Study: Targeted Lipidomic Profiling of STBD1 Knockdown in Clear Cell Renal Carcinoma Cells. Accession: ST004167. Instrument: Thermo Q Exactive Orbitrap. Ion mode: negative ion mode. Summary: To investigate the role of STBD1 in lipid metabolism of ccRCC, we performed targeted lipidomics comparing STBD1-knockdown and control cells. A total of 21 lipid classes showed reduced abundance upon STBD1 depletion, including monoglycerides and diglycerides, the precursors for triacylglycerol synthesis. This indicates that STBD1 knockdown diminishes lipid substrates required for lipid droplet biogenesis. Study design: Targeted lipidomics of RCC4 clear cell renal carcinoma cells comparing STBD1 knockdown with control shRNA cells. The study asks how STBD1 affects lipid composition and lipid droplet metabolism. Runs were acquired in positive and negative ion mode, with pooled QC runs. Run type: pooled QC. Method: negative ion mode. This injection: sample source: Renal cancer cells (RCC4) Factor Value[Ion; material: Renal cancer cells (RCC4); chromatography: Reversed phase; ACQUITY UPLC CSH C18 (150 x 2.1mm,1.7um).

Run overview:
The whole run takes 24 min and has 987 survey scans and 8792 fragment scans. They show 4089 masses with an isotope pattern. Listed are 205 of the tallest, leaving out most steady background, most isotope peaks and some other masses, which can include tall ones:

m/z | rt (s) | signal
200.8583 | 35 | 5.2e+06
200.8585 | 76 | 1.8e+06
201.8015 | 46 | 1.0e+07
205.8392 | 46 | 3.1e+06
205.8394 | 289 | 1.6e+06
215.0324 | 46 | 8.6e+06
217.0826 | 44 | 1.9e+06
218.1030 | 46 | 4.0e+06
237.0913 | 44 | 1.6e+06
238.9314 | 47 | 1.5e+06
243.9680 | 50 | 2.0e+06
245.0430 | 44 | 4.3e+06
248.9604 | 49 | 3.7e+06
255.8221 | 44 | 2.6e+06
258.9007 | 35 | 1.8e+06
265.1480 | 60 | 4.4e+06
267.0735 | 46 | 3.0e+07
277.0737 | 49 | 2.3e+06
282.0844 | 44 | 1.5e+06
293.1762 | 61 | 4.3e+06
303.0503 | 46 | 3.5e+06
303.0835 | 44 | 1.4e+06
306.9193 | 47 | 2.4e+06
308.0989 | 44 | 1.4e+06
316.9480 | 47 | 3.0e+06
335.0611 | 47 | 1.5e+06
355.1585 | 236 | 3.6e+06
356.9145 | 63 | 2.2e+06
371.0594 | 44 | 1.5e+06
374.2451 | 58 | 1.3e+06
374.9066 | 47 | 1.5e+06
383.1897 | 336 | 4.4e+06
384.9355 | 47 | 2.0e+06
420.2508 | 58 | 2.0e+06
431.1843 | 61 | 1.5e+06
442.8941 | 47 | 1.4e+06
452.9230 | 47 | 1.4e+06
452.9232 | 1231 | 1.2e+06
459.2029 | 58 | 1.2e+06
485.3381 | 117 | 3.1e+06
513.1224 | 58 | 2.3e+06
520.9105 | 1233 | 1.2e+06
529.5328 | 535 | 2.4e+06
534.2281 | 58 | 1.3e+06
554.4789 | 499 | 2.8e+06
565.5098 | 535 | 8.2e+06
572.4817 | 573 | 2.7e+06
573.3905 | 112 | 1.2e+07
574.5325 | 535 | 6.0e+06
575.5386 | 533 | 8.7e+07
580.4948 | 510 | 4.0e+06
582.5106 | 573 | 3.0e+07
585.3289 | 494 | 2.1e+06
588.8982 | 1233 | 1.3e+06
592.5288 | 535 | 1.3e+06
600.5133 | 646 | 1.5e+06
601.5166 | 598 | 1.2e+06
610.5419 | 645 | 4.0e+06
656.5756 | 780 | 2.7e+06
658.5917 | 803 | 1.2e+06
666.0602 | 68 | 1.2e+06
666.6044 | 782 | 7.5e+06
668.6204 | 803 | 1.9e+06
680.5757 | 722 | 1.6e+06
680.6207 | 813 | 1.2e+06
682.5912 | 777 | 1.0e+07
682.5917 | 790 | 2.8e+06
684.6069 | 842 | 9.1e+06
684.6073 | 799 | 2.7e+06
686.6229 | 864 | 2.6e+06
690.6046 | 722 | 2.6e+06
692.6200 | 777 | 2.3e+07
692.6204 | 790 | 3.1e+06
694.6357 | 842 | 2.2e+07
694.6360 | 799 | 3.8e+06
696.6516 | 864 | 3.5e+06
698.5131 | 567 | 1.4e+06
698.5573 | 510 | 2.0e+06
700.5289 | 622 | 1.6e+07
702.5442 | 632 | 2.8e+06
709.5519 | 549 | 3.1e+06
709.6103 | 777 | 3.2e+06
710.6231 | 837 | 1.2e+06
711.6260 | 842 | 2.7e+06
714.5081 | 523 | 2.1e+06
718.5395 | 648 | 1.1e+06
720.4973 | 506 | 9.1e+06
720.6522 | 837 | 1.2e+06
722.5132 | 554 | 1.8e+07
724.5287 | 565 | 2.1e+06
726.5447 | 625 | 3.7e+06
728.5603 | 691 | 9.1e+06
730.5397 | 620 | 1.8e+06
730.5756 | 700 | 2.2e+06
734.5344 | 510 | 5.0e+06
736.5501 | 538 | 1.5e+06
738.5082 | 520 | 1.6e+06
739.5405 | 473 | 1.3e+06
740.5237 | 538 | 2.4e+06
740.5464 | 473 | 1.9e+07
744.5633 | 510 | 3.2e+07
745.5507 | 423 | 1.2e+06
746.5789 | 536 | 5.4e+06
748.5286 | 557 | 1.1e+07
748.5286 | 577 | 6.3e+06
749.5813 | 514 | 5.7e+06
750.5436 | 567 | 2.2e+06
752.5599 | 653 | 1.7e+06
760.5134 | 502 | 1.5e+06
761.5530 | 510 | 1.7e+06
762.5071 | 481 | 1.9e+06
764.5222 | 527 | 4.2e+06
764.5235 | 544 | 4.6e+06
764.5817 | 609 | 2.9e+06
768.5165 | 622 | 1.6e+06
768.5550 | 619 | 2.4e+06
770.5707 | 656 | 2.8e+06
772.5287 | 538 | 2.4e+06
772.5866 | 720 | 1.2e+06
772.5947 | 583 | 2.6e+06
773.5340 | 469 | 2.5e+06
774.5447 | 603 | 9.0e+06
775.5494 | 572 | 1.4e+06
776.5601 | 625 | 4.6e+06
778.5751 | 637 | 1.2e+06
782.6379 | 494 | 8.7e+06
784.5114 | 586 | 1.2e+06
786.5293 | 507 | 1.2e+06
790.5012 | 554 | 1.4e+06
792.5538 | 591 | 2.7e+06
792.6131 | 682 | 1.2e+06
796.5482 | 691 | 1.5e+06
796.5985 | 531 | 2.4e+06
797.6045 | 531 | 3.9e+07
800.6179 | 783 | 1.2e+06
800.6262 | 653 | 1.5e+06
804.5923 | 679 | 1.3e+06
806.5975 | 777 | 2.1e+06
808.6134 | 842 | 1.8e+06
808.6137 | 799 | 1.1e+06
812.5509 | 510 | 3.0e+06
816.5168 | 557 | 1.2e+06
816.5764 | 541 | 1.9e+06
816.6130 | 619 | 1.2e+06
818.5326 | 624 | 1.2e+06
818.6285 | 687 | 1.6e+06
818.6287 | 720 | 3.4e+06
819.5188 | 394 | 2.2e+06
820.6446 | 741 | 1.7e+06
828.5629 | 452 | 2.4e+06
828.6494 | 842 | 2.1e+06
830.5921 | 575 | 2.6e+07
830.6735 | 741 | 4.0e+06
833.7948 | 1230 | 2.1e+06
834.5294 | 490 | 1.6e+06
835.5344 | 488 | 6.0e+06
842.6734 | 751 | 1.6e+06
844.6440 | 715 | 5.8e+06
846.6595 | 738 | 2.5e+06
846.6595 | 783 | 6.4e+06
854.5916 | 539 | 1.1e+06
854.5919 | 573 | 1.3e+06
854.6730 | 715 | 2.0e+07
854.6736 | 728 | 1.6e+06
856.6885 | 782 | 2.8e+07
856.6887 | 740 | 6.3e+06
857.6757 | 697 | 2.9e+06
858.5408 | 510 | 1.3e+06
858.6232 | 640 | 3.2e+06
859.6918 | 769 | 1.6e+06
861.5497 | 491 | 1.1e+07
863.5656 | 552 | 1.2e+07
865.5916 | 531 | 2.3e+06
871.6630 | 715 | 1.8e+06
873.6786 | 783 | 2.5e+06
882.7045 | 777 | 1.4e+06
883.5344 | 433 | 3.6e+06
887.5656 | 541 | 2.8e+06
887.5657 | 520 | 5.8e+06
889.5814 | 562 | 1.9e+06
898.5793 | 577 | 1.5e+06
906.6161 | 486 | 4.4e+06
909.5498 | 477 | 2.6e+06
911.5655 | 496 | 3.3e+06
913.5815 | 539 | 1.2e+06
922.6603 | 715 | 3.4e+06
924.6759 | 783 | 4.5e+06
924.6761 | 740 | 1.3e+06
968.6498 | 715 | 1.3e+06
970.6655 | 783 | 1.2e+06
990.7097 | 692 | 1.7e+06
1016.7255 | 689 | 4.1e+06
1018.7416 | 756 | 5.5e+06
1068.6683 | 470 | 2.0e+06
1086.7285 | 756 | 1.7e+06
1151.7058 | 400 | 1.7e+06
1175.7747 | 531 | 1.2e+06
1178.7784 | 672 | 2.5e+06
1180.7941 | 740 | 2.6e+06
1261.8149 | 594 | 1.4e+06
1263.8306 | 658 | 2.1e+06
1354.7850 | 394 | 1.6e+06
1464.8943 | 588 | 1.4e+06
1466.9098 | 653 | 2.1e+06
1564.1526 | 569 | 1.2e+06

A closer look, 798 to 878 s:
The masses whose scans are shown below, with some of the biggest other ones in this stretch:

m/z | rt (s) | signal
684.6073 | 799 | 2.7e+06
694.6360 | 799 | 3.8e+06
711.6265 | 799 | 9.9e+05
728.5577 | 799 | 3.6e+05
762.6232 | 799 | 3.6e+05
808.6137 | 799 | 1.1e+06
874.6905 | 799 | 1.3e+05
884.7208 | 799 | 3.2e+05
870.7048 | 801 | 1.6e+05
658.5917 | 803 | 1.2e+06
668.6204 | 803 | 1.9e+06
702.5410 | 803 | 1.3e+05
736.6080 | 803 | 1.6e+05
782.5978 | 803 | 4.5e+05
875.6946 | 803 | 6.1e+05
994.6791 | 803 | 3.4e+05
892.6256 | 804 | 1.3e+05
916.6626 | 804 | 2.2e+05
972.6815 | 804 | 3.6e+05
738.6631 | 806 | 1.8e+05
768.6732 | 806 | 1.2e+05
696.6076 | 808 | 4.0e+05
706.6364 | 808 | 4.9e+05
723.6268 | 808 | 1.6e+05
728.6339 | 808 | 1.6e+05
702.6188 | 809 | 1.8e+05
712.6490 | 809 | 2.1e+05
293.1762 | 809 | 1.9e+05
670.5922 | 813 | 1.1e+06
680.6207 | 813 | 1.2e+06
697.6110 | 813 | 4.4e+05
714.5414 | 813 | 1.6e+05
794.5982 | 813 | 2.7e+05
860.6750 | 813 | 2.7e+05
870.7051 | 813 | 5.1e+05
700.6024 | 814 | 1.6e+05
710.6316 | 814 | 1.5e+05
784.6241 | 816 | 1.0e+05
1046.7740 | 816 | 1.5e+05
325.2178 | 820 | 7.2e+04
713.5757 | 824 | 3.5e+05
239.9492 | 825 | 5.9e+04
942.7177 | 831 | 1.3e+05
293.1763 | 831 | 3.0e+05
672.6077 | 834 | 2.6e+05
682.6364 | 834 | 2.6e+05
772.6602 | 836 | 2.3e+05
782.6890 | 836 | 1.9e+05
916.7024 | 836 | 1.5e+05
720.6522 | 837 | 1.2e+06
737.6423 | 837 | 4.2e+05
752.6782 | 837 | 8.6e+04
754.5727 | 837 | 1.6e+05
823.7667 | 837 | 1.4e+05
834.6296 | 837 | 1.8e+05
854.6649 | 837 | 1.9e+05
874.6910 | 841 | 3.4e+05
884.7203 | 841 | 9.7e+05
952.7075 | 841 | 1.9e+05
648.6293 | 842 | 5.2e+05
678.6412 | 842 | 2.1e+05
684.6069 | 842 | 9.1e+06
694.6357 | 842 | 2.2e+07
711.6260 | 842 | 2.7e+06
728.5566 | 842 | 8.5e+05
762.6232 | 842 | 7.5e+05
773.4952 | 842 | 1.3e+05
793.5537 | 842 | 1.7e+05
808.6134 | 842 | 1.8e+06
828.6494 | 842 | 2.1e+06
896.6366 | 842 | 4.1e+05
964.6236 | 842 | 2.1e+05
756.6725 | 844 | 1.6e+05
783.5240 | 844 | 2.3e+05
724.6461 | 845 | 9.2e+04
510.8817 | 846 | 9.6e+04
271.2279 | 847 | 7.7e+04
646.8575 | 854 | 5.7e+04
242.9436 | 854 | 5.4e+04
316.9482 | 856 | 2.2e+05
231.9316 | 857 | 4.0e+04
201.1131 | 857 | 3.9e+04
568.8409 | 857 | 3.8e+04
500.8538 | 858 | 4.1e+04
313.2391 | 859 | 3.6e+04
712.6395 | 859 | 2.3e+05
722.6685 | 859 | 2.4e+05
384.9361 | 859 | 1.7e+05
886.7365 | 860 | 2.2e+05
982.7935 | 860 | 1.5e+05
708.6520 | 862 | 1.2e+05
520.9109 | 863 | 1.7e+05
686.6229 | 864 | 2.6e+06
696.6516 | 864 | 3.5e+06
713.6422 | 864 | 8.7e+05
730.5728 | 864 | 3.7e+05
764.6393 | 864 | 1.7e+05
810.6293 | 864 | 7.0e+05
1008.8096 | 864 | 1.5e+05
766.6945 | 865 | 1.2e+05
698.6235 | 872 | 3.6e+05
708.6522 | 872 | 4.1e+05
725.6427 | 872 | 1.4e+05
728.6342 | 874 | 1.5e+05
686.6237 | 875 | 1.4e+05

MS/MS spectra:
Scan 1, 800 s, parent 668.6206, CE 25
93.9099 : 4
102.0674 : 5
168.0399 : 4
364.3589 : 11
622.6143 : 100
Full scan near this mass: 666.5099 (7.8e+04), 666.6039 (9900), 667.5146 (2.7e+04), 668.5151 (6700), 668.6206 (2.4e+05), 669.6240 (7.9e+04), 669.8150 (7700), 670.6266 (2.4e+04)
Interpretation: Ion formula C41H82NO5-; adduct and structure open. Class: Sphingolipids.
Fragment ions:
  622.6143 C40H80NO3-
  364.3589 C24H46NO-

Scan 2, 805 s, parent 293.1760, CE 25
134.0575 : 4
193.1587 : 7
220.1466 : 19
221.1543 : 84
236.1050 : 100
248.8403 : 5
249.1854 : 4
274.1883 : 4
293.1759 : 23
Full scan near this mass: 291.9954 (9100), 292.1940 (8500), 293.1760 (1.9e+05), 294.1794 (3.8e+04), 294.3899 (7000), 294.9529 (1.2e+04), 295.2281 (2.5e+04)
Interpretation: Ion formula C17H25O4-; adduct and structure open.
Fragment ions:
  293.1759 C17H25O4- precursor
  249.1854 C16H25O2-
  236.1050 C13H16O4-•
  221.1543 C14H21O2-
  220.1466 C14H20O2-•

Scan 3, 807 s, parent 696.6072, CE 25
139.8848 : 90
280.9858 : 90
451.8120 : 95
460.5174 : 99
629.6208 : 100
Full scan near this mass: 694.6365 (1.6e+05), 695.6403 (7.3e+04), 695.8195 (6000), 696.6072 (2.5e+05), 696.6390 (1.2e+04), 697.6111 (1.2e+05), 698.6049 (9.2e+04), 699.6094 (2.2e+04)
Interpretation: Reads as inorganic or metal-containing ion.

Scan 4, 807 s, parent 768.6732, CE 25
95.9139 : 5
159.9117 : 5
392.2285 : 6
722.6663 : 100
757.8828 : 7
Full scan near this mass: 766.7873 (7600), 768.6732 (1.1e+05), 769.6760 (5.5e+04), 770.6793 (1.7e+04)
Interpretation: Ion formula C46H90NO7-; adduct and structure open.
Fragment ions:
  722.6663 C45H88NO5-

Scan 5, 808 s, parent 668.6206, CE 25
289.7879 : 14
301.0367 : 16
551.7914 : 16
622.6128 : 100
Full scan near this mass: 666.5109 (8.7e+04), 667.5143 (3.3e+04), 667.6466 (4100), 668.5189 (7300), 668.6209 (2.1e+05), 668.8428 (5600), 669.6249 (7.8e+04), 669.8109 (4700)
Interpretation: Ion formula C41H82NO5-; adduct and structure open.
Fragment ions:
  622.6128 C40H80NO3-

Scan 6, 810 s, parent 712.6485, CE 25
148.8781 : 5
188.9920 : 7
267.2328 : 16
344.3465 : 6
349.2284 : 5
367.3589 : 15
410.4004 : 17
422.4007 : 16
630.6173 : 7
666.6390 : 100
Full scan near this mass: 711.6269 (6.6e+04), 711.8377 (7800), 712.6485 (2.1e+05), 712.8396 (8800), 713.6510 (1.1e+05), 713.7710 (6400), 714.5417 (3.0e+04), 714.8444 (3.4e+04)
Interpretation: Ion C43H86NO6-, likely [M+HCOO]- of C42H85NO4; structure open. Class: Sphingolipids.
Fragment ions:
  666.6390 C42H84NO4-
  422.4007 C27H52NO2-
  410.4004 C26H52NO2-
  367.3589 C24H47O2-
  267.2328 C17H31O2-

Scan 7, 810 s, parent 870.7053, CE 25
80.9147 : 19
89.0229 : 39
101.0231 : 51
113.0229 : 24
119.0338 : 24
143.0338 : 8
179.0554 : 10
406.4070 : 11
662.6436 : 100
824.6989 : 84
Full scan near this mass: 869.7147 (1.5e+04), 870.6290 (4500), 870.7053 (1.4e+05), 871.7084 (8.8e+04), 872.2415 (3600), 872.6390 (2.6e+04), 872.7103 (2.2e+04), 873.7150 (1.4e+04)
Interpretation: Ion formula C50H96NO10-; adduct and structure open. Class: Sphingolipids.
Fragment ions:
  824.6989 C49H94NO8-
  662.6436 C43H84NO3-
  179.0554 C6H11O6-

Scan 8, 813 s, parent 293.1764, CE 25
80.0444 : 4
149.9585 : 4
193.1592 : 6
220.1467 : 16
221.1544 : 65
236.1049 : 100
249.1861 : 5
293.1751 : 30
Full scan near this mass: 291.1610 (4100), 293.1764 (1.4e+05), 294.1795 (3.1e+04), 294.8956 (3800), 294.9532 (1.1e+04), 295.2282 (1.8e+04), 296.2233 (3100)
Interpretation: Ion C17H25O4-, likely [M-H]- of C17H26O4; structure open.
Ranked candidates for C17H26O4 [M-H]-:
  CC(C)(C)C1=CC(O)(CCC(=O)O)C=C(C(C)(C)C)C1=O: 37%
  CCOC(=O)C1=CC(O)(C(C)(C)C)C(=O)C(C(C)(C)C)=C1: 4%
  (3,5-ditert-butyl-4-hydroxyphenyl) 3-hydroxypropanoate, CC(C)(C)c1cc(OC(=O)CCO)cc(C(C)(C)C)c1O: 4%
  none of these: 55%
Fragment ions:
  293.1751 C17H25O4- precursor
  249.1861 C16H25O2-
  236.1049 C13H16O4-•
  221.1544 C14H21O2-
  220.1467 C14H20O2-•
  193.1592 C13H21O-

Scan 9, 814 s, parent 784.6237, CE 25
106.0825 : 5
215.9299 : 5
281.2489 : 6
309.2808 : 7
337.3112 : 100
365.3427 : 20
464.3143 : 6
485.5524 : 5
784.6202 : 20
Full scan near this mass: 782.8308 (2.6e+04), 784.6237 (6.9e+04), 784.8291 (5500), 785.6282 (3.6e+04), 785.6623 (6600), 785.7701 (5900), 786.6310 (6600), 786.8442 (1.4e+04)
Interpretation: Ion C45H87NO7P-, likely [M-H]- of C45H88NO7P; structure open. Class: Glycerophospholipids.
Fragment ions:
  784.6202 C45H87NO7P- precursor
  464.3143 C23H47NO6P-
  365.3427 C24H45O2-
  337.3112 C22H41O2-
  309.2808 C20H37O2-
  281.2489 C18H33O2-

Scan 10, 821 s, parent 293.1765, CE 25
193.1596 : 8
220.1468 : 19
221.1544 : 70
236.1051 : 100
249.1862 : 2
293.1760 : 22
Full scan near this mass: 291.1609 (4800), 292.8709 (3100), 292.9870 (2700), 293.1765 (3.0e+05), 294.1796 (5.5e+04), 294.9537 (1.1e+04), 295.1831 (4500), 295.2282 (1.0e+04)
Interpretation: Ion C17H25O4-, likely [M-H]- of C17H26O4; structure open.
Ranked candidates for C17H26O4 [M-H]-:
  CC(C)(C)C1=CC(O)(CCC(=O)O)C=C(C(C)(C)C)C1=O: 37%
  CCOC(=O)C1=CC(O)(C(C)(C)C)C(=O)C(C(C)(C)C)=C1: 4%
  (3,5-ditert-butyl-4-hydroxyphenyl) 3-hydroxypropanoate, CC(C)(C)c1cc(OC(=O)CCO)cc(C(C)(C)C)c1O: 4%
  none of these: 55%
Fragment ions:
  293.1760 C17H25O4- precursor
  236.1051 C13H16O4-•
  221.1544 C14H21O2-
  220.1468 C14H20O2-•
  193.1596 C13H21O-

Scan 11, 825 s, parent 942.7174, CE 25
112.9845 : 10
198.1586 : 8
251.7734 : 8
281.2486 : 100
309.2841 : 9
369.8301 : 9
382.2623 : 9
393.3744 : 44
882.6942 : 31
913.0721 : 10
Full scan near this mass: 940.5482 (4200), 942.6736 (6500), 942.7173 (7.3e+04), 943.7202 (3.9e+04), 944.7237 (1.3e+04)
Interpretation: The fragments point to phosphatidylcholine: PC 18:1_26:1, C52H100NO8P, [M+HCOO]-.
Fragment ions:
  882.6942 C51H97NO8P-
  393.3744 C26H49O2-
  281.2486 C18H33O2-

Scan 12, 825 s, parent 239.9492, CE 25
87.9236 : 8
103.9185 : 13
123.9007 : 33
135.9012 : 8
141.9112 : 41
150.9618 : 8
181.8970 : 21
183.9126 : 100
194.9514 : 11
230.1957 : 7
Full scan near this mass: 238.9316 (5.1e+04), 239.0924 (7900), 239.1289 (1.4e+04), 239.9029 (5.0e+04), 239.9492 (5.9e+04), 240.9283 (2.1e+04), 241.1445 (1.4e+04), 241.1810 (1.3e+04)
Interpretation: Reads as inorganic or metal-containing ion.

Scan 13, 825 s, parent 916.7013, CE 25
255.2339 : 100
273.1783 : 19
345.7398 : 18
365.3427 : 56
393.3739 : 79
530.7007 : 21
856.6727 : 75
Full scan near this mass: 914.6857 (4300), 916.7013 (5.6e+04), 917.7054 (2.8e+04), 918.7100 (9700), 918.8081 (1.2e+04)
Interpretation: Ion C51H99NO10P-, likely [M+HCOO]- of C50H98NO8P; structure open. Class: Glycerophospholipids.
Fragment ions:
  393.3739 C26H49O2-
  365.3427 C24H45O2-
  255.2339 C16H31O2-

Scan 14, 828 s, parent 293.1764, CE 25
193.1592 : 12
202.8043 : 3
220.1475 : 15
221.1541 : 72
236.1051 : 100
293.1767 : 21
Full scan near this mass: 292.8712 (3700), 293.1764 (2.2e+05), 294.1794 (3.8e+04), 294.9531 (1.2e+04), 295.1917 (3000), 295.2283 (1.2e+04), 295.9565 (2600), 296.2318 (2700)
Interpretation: Ion C17H25O4-, likely [M-H]- of C17H26O4; structure open.
Ranked candidates for C17H26O4 [M-H]-:
  CC(C)(C)C1=CC(O)(CCC(=O)O)C=C(C(C)(C)C)C1=O: 37%
  CCOC(=O)C1=CC(O)(C(C)(C)C)C(=O)C(C(C)(C)C)=C1: 4%
  (3,5-ditert-butyl-4-hydroxyphenyl) 3-hydroxypropanoate, CC(C)(C)c1cc(OC(=O)CCO)cc(C(C)(C)C)c1O: 4%
  none of these: 55%
Fragment ions:
  293.1767 C17H25O4- precursor
  236.1051 C13H16O4-•
  221.1541 C14H21O2-
  220.1475 C14H20O2-•
  193.1592 C13H21O-

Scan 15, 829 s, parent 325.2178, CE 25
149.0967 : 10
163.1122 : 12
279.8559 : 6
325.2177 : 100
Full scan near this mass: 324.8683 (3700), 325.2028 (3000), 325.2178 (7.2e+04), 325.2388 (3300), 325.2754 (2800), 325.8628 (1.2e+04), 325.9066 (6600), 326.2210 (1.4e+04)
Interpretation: Ion formula C22H29O2-; adduct and structure open.
Fragment ions:
  325.2177 C22H29O2- precursor
  163.1122 C11H15O-
  149.0967 C10H13O-

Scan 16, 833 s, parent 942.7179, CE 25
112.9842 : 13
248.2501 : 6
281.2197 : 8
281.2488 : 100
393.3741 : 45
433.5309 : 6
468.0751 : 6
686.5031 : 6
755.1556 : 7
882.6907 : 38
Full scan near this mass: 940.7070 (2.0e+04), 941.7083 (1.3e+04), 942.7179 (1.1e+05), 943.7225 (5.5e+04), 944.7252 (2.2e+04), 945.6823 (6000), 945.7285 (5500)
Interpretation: [M+HCOO]- of PC 18:1_26:1, C52H100NO8P (rule-based lipid annotation).
Fragment ions:
  393.3741 C26H49O2-
  281.2488 C18H33O2-

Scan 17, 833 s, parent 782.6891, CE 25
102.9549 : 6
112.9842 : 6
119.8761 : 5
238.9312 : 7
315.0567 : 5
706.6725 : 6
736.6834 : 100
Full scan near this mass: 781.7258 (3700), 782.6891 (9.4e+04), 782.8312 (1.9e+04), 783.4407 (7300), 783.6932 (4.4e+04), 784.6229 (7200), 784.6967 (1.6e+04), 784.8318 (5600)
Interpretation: Ion formula C47H92NO7-; adduct and structure open.
Fragment ions:
  736.6834 C46H90NO5-
  706.6725 C45H88NO4-

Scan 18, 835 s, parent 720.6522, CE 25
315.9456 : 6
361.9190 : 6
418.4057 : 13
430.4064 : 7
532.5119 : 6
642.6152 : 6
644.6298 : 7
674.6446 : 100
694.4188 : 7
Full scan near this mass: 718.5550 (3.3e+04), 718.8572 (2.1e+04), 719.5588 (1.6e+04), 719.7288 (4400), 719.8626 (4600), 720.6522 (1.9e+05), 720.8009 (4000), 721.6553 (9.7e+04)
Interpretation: Ion formula C45H86NO5-; adduct and structure open. Class: Sphingolipids.
Fragment ions:
  674.6446 C44H84NO3-
  430.4064 C29H52NO-
  418.4057 C28H52NO-

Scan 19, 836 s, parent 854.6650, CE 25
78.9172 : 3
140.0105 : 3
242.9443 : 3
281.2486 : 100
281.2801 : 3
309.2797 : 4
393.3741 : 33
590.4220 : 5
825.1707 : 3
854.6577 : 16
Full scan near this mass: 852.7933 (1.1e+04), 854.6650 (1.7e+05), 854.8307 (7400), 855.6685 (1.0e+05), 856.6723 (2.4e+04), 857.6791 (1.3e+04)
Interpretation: The fragments point to phosphatidylethanolamine: PE 18:1_26:1, C49H94NO8P, [M-H]-.
Fragment ions:
  854.6577 C49H93NO8P- precursor
  393.3741 C26H49O2-
  281.2486 C18H33O2-

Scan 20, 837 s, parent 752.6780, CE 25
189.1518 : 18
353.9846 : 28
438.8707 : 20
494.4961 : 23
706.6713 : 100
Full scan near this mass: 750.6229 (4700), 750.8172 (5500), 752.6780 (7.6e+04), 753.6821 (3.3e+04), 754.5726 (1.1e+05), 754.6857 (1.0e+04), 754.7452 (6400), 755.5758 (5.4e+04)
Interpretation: Ion formula C46H90NO6-; adduct and structure open.
Fragment ions:
  706.6713 C45H88NO4-
  189.1518 C13H19N-•

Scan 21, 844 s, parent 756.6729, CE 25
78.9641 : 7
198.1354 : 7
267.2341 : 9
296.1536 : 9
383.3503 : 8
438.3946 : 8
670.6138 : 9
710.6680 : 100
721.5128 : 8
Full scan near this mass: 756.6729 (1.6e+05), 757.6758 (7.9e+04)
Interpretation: Ion formula C45H90NO7-; adduct and structure open.
Fragment ions:
  710.6680 C44H88NO5-
  670.6138 C44H80NO3-
  438.3946 C27H52NO3-

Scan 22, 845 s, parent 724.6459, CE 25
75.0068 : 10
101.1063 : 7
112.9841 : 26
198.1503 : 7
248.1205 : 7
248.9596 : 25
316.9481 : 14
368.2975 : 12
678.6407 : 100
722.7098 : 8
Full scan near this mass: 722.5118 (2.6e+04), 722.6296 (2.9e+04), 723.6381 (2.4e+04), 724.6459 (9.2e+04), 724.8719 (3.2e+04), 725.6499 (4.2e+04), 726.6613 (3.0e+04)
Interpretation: Ion formula C44H86NO6-; adduct and structure open. Class: Sphingolipids.
Fragment ions:
  678.6407 C43H84NO4-
  198.1503 C11H20NO2-

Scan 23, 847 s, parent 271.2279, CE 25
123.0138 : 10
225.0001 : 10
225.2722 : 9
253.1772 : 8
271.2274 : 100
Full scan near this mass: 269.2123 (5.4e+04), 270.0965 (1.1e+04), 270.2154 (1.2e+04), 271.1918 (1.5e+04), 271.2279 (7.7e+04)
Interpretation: Best ion formula, uncertain: C16H31O3-.

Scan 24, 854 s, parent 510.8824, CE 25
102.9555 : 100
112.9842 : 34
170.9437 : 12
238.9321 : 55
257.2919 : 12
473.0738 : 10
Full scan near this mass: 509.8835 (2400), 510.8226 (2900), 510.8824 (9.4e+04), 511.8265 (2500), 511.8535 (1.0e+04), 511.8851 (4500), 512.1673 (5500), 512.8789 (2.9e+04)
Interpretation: Reads as inorganic or metal-containing ion.

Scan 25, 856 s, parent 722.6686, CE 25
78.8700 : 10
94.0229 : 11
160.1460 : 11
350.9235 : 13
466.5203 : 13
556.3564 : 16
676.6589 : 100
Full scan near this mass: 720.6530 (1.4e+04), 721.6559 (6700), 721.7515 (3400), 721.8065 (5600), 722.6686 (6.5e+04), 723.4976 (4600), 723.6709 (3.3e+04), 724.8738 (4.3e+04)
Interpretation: Best ion formula, uncertain: C45H88NO5-. A better scan would help confirm this.

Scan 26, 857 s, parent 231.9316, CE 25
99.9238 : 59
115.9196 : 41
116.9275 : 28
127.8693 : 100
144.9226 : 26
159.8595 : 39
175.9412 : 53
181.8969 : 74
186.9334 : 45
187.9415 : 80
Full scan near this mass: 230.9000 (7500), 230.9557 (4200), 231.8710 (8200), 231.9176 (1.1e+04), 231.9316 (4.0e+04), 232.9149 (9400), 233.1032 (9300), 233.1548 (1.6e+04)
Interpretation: Reads as inorganic or metal-containing ion.

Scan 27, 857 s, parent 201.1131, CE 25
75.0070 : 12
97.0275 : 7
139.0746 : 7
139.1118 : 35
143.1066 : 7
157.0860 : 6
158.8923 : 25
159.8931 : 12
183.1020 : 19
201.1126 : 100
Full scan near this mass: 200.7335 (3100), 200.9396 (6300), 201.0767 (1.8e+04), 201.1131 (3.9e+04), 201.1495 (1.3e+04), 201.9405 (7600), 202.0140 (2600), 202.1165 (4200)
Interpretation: Best ion formula, uncertain: C10H17O4-. A better scan would help confirm this. The spectrum may be mixed.

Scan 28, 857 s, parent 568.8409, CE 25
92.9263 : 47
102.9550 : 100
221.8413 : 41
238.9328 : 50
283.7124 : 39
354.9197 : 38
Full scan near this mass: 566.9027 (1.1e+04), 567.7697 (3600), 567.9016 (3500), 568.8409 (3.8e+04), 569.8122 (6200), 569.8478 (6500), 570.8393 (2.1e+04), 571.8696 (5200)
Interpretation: Reads as inorganic or metal-containing ion.

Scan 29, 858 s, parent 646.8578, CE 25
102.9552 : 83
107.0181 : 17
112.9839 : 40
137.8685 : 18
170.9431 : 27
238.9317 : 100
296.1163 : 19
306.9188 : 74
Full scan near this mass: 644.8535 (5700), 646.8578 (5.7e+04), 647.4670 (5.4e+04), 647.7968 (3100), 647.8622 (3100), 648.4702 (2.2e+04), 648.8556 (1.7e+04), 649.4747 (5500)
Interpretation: Reads as inorganic or metal-containing ion.

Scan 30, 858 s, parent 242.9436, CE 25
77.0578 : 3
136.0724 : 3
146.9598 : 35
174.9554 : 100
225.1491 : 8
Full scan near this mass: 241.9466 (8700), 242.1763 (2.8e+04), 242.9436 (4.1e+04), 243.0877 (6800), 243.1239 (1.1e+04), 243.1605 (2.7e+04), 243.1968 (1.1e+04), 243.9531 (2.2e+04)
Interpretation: Reads as inorganic or metal-containing ion. A better scan would help confirm this. The spectrum may be mixed.

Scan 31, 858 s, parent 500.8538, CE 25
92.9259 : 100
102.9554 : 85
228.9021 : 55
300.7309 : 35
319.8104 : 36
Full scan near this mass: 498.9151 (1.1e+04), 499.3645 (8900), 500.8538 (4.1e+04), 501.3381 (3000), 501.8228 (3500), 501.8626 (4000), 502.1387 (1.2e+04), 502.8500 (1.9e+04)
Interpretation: Reads as inorganic or metal-containing ion.

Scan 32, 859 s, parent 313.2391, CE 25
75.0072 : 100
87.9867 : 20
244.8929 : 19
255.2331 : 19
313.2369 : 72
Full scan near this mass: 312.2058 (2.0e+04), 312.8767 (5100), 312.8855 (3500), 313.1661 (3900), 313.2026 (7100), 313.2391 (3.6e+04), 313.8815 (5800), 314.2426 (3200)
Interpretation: Best ion formula, uncertain: C18H33O4-. A better scan would help confirm this. Much of the strong signal is not assigned to this ion.

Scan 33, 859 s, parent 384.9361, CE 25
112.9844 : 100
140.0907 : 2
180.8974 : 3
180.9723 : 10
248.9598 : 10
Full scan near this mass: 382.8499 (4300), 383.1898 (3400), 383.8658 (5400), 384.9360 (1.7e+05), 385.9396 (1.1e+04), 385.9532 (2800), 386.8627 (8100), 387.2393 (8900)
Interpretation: Probably not a sample metabolite as such: salt cluster ion, C6O6F9Na2-.

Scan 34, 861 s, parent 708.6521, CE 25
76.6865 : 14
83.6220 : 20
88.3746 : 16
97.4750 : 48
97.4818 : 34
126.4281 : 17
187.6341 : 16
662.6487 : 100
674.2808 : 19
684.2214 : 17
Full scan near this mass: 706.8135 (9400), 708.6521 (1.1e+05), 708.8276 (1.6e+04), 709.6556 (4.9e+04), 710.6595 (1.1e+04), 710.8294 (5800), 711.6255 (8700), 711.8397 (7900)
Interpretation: Ion formula C44H86NO5-; adduct and structure open. A better scan would help confirm this. Much of the strong signal is not assigned to this ion.

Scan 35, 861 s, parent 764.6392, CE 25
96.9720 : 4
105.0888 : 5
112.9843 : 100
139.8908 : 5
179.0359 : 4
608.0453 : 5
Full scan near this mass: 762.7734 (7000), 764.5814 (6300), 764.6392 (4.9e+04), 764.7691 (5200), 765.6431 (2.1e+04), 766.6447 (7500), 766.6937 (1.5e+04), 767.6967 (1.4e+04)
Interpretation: Best ion formula, uncertain: C44H87NNaO7-. Another ion of the same compound would help confirm this.

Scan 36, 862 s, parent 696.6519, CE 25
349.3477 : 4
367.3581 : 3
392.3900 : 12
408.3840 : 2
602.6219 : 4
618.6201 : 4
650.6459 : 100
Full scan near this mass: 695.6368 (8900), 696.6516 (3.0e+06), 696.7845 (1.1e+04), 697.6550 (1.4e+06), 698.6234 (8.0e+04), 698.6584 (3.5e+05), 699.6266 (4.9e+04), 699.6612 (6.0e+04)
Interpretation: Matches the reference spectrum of Cer 42:0;O2: C42H85NO3, ion [M+HCOO]-. Sum composition; the individual chains are not resolved.
Fragment ions:
  650.6459 C42H84NO3-
  408.3840 C26H50NO2-
  392.3900 C26H50NO-
  367.3581 C24H47O2-
  349.3477 C24H45O-

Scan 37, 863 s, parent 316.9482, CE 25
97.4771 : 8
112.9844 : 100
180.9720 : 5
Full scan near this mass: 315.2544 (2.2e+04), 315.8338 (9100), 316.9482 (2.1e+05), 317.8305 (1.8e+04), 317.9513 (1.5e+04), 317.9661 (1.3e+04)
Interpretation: Probably not a sample metabolite as such: salt cluster ion, C5HO6F6Na2-.

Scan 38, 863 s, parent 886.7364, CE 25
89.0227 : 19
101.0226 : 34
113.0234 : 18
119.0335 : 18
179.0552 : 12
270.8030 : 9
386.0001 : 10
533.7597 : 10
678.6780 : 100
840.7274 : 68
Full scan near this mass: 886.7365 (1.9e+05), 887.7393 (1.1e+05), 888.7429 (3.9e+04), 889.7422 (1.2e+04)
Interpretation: Tentatively the lipid HexCer 44:0;O2 (C50H99NO8, [M+HCOO]-).
Fragment ions:
  840.7274 C50H98NO8-
  678.6780 C44H88NO3-
  179.0552 C6H11O6-

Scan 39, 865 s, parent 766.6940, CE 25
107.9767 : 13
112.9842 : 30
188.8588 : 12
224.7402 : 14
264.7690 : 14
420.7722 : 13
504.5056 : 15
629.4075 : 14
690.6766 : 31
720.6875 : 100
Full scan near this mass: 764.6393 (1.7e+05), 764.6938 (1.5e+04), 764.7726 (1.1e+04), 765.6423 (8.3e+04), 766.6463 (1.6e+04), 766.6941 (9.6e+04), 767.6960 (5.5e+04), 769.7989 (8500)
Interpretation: Ion formula C47H92NO6-; adduct and structure open.
Fragment ions:
  720.6875 C46H90NO4-
  690.6766 C45H88NO3-

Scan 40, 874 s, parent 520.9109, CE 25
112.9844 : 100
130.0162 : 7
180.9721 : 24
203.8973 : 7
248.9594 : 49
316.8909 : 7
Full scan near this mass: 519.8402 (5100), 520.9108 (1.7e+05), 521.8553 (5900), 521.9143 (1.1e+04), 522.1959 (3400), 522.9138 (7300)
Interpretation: Reads as inorganic or metal-containing ion.

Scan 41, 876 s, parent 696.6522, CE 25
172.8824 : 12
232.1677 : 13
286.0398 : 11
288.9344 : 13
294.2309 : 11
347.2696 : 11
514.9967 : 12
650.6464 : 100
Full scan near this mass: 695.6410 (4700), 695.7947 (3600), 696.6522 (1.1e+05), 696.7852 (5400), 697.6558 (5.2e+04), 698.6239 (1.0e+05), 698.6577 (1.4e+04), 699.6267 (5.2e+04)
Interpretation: Best ion formula, uncertain: C43H86NO5-. Class: Sphingolipids.
Fragment ions:
  650.6464 C42H84NO3-

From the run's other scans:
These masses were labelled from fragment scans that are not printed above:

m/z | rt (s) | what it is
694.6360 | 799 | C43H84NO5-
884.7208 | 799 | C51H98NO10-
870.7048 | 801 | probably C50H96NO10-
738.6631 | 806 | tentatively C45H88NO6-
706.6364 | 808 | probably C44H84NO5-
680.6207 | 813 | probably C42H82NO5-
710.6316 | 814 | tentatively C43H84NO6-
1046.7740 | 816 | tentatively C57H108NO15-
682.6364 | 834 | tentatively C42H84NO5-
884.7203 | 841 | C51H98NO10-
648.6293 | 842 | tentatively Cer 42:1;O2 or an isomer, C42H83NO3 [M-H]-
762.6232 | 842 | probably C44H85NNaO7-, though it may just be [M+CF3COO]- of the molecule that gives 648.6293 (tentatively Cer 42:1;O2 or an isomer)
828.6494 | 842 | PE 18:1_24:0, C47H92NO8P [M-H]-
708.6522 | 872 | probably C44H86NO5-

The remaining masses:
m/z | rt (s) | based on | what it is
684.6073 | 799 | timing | probably [M+Cl]- of the molecule that gives 694.6360 (C42H83NO3)
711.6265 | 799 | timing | probably [M+NO3]- of the molecule that gives 694.6360 (C42H83NO3)
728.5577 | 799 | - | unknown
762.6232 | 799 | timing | probably [M+HCOO+HCOONa]- of the molecule that gives 694.6360 (C42H83NO3)
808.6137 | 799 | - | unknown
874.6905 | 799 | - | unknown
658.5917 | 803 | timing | probably [M+Cl]- of the molecule that gives 668.6204 (C40H81NO3)
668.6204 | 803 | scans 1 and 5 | C41H82NO5-, which with 658.5917 and 736.6080 fits [M+HCOO]- of C40H81NO3
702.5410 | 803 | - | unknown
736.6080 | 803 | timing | probably [M+HCOO+HCOONa]- of the molecule that gives 668.6204 (C40H81NO3)
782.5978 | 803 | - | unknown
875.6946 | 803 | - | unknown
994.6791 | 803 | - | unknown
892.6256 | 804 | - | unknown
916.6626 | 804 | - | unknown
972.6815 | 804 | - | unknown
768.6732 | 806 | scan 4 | C46H90NO7-
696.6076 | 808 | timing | probably [M+Cl]- of the molecule that gives 706.6364 (C43H83NO3)
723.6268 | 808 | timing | probably [M+NO3]- of the molecule that gives 706.6364 (C43H83NO3)
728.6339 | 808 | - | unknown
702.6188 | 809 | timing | probably [M+Cl]- of the molecule that gives 712.6490 (C42H85NO4)
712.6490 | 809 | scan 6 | probably C42H85NO4 [M+HCOO]-
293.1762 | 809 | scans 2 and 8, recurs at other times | probably C17H26O4 [M-H]- (perhaps background, or a peak's tail)
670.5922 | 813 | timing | probably [M+Cl]- of the molecule that gives 680.6207 (C41H81NO3)
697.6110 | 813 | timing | probably [M+NO3]- of the molecule that gives 680.6207 (C41H81NO3)
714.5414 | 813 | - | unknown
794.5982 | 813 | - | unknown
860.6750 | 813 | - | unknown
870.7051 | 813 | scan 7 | C50H96NO10-
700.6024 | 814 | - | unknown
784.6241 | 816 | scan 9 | probably C45H88NO7P [M-H]-
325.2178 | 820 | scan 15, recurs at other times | C22H29O2- (perhaps background, or a peak's tail)
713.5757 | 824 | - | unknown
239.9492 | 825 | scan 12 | probably an inorganic or metal-containing ion
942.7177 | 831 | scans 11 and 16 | PC 18:1_26:1, C52H100NO8P [M+HCOO]-
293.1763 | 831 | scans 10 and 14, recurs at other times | probably C17H26O4 [M-H]- (perhaps background, or a peak's tail)
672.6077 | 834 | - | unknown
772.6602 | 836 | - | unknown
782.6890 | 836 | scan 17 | C47H92NO7-
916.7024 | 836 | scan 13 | probably C50H98NO8P [M+HCOO]-
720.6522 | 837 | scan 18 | C45H86NO5-
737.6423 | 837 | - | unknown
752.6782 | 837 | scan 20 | C46H90NO6-
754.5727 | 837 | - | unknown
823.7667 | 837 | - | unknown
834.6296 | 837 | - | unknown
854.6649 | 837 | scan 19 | PE 18:1_26:1, C49H94NO8P [M-H]-
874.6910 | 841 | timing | probably [M+Cl]- of the molecule that gives 884.7203 (C50H97NO8)
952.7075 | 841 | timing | probably [M+HCOO+HCOONa]- of the molecule that gives 884.7203 (C50H97NO8)
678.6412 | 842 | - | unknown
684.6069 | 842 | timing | probably [M+Cl]- of the molecule that gives 648.6293 (tentatively Cer 42:1;O2 or an isomer)
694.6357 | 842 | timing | probably [M+HCOO]- of the molecule that gives 648.6293 (tentatively Cer 42:1;O2 or an isomer)
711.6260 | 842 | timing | probably [M+NO3]- of the molecule that gives 648.6293 (tentatively Cer 42:1;O2 or an isomer)
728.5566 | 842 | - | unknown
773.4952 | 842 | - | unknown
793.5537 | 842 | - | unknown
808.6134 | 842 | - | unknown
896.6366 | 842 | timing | probably [M-H+HCOONa]- of the molecule that gives 828.6494 (PE 18:1_24:0)
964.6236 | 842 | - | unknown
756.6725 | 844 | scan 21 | C45H90NO7-
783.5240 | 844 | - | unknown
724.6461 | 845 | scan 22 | C44H86NO6-
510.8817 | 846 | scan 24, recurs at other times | probably an inorganic or metal-containing ion (perhaps background, or a peak's tail)
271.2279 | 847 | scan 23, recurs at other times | tentatively C16H31O3- (perhaps background, or a peak's tail)
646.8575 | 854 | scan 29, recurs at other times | probably an inorganic or metal-containing ion (perhaps background, or a peak's tail)
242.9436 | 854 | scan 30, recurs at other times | probably an inorganic or metal-containing ion (perhaps background, or a peak's tail)
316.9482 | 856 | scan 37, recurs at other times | probably a salt cluster ion (perhaps background, or a peak's tail)
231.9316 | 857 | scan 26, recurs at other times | probably an inorganic or metal-containing ion (perhaps background, or a peak's tail)
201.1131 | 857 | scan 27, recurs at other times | tentatively C10H17O4- (the spectrum may be mixed) (perhaps background, or a peak's tail)
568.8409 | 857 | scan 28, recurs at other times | probably an inorganic or metal-containing ion (perhaps background, or a peak's tail)
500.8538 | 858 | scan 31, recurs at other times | probably an inorganic or metal-containing ion (perhaps background, or a peak's tail)
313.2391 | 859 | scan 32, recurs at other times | tentatively C18H33O4- (the spectrum may be mixed) (perhaps background, or a peak's tail)
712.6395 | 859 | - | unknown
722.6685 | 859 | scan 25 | tentatively C45H88NO5-
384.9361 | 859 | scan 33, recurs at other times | probably a salt cluster ion (perhaps background, or a peak's tail)
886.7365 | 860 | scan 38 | tentatively HexCer 44:0;O2, C50H99NO8 [M+HCOO]-
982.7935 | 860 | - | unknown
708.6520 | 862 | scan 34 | probably C44H86NO5- (the spectrum may be mixed)
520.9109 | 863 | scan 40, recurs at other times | probably an inorganic or metal-containing ion (perhaps background, or a peak's tail)
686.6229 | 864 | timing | probably [M+Cl]- of the molecule that gives 696.6516 (putatively Cer 42:0;O2)
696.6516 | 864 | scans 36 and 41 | putatively Cer 42:0;O2, C42H85NO3 [M+HCOO]-
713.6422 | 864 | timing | probably [M+NO3]- of the molecule that gives 696.6516 (putatively Cer 42:0;O2)
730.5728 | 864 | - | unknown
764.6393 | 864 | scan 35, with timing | probably [M+HCOO+HCOONa]- of the molecule that gives 696.6516 (putatively Cer 42:0;O2)
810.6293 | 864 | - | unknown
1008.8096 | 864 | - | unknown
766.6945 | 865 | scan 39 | C47H92NO6-
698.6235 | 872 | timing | probably [M+Cl]- of the molecule that gives 708.6522 (C43H85NO3)
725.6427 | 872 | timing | probably [M+NO3]- of the molecule that gives 708.6522 (C43H85NO3)
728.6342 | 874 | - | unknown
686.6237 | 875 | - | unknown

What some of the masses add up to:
- At 799 s, 4 masses probably come from one molecule, C42H83NO3: 694.6360 [M+HCOO]-, 684.6073 [M+Cl]-, 711.6265 [M+NO3]- and 762.6232 [M+HCOO+HCOONa]-.
- At 803 s, 3 masses probably come from one molecule, C40H81NO3: 668.6204 [M+HCOO]-, 658.5917 [M+Cl]- and 736.6080 [M+HCOO+HCOONa]-.
- At 808 s, 3 masses probably come from one molecule, C43H83NO3: 706.6364 [M+HCOO]-, 696.6076 [M+Cl]- and 723.6268 [M+NO3]-.
- At 809 s, 2 masses probably come from one molecule, C42H85NO4: 712.6490 [M+HCOO]- and 702.6188 [M+Cl]-.
- At 813 s, 3 masses probably come from one molecule, C41H81NO3: 680.6207 [M+HCOO]-, 670.5922 [M+Cl]- and 697.6110 [M+NO3]-.
- At 841 s, 3 masses probably come from one molecule, C50H97NO8: 884.7203 [M+HCOO]-, 874.6910 [M+Cl]- and 952.7075 [M+HCOO+HCOONa]-.
- At 842 s, 2 masses probably come from one molecule, PE 18:1_24:0 (C47H92NO8P): 828.6494 [M-H]- and 896.6366 [M-H+HCOONa]-.
- At 842 s, 4 masses probably come from one molecule, tentatively Cer 42:1;O2 or an isomer (C42H83NO3): 648.6293 [M-H]-, 694.6357 [M+HCOO]-, 684.6069 [M+Cl]- and 711.6260 [M+NO3]-.
- At 864 s, 4 masses probably come from one molecule, putatively Cer 42:0;O2 (C42H85NO3): 696.6516 [M+HCOO]-, 686.6229 [M+Cl]-, 713.6422 [M+NO3]- and 764.6393 [M+HCOO+HCOONa]-.
- At 872 s, 3 masses probably come from one molecule, C43H85NO3: 708.6522 [M+HCOO]-, 698.6235 [M+Cl]- and 725.6427 [M+NO3]-.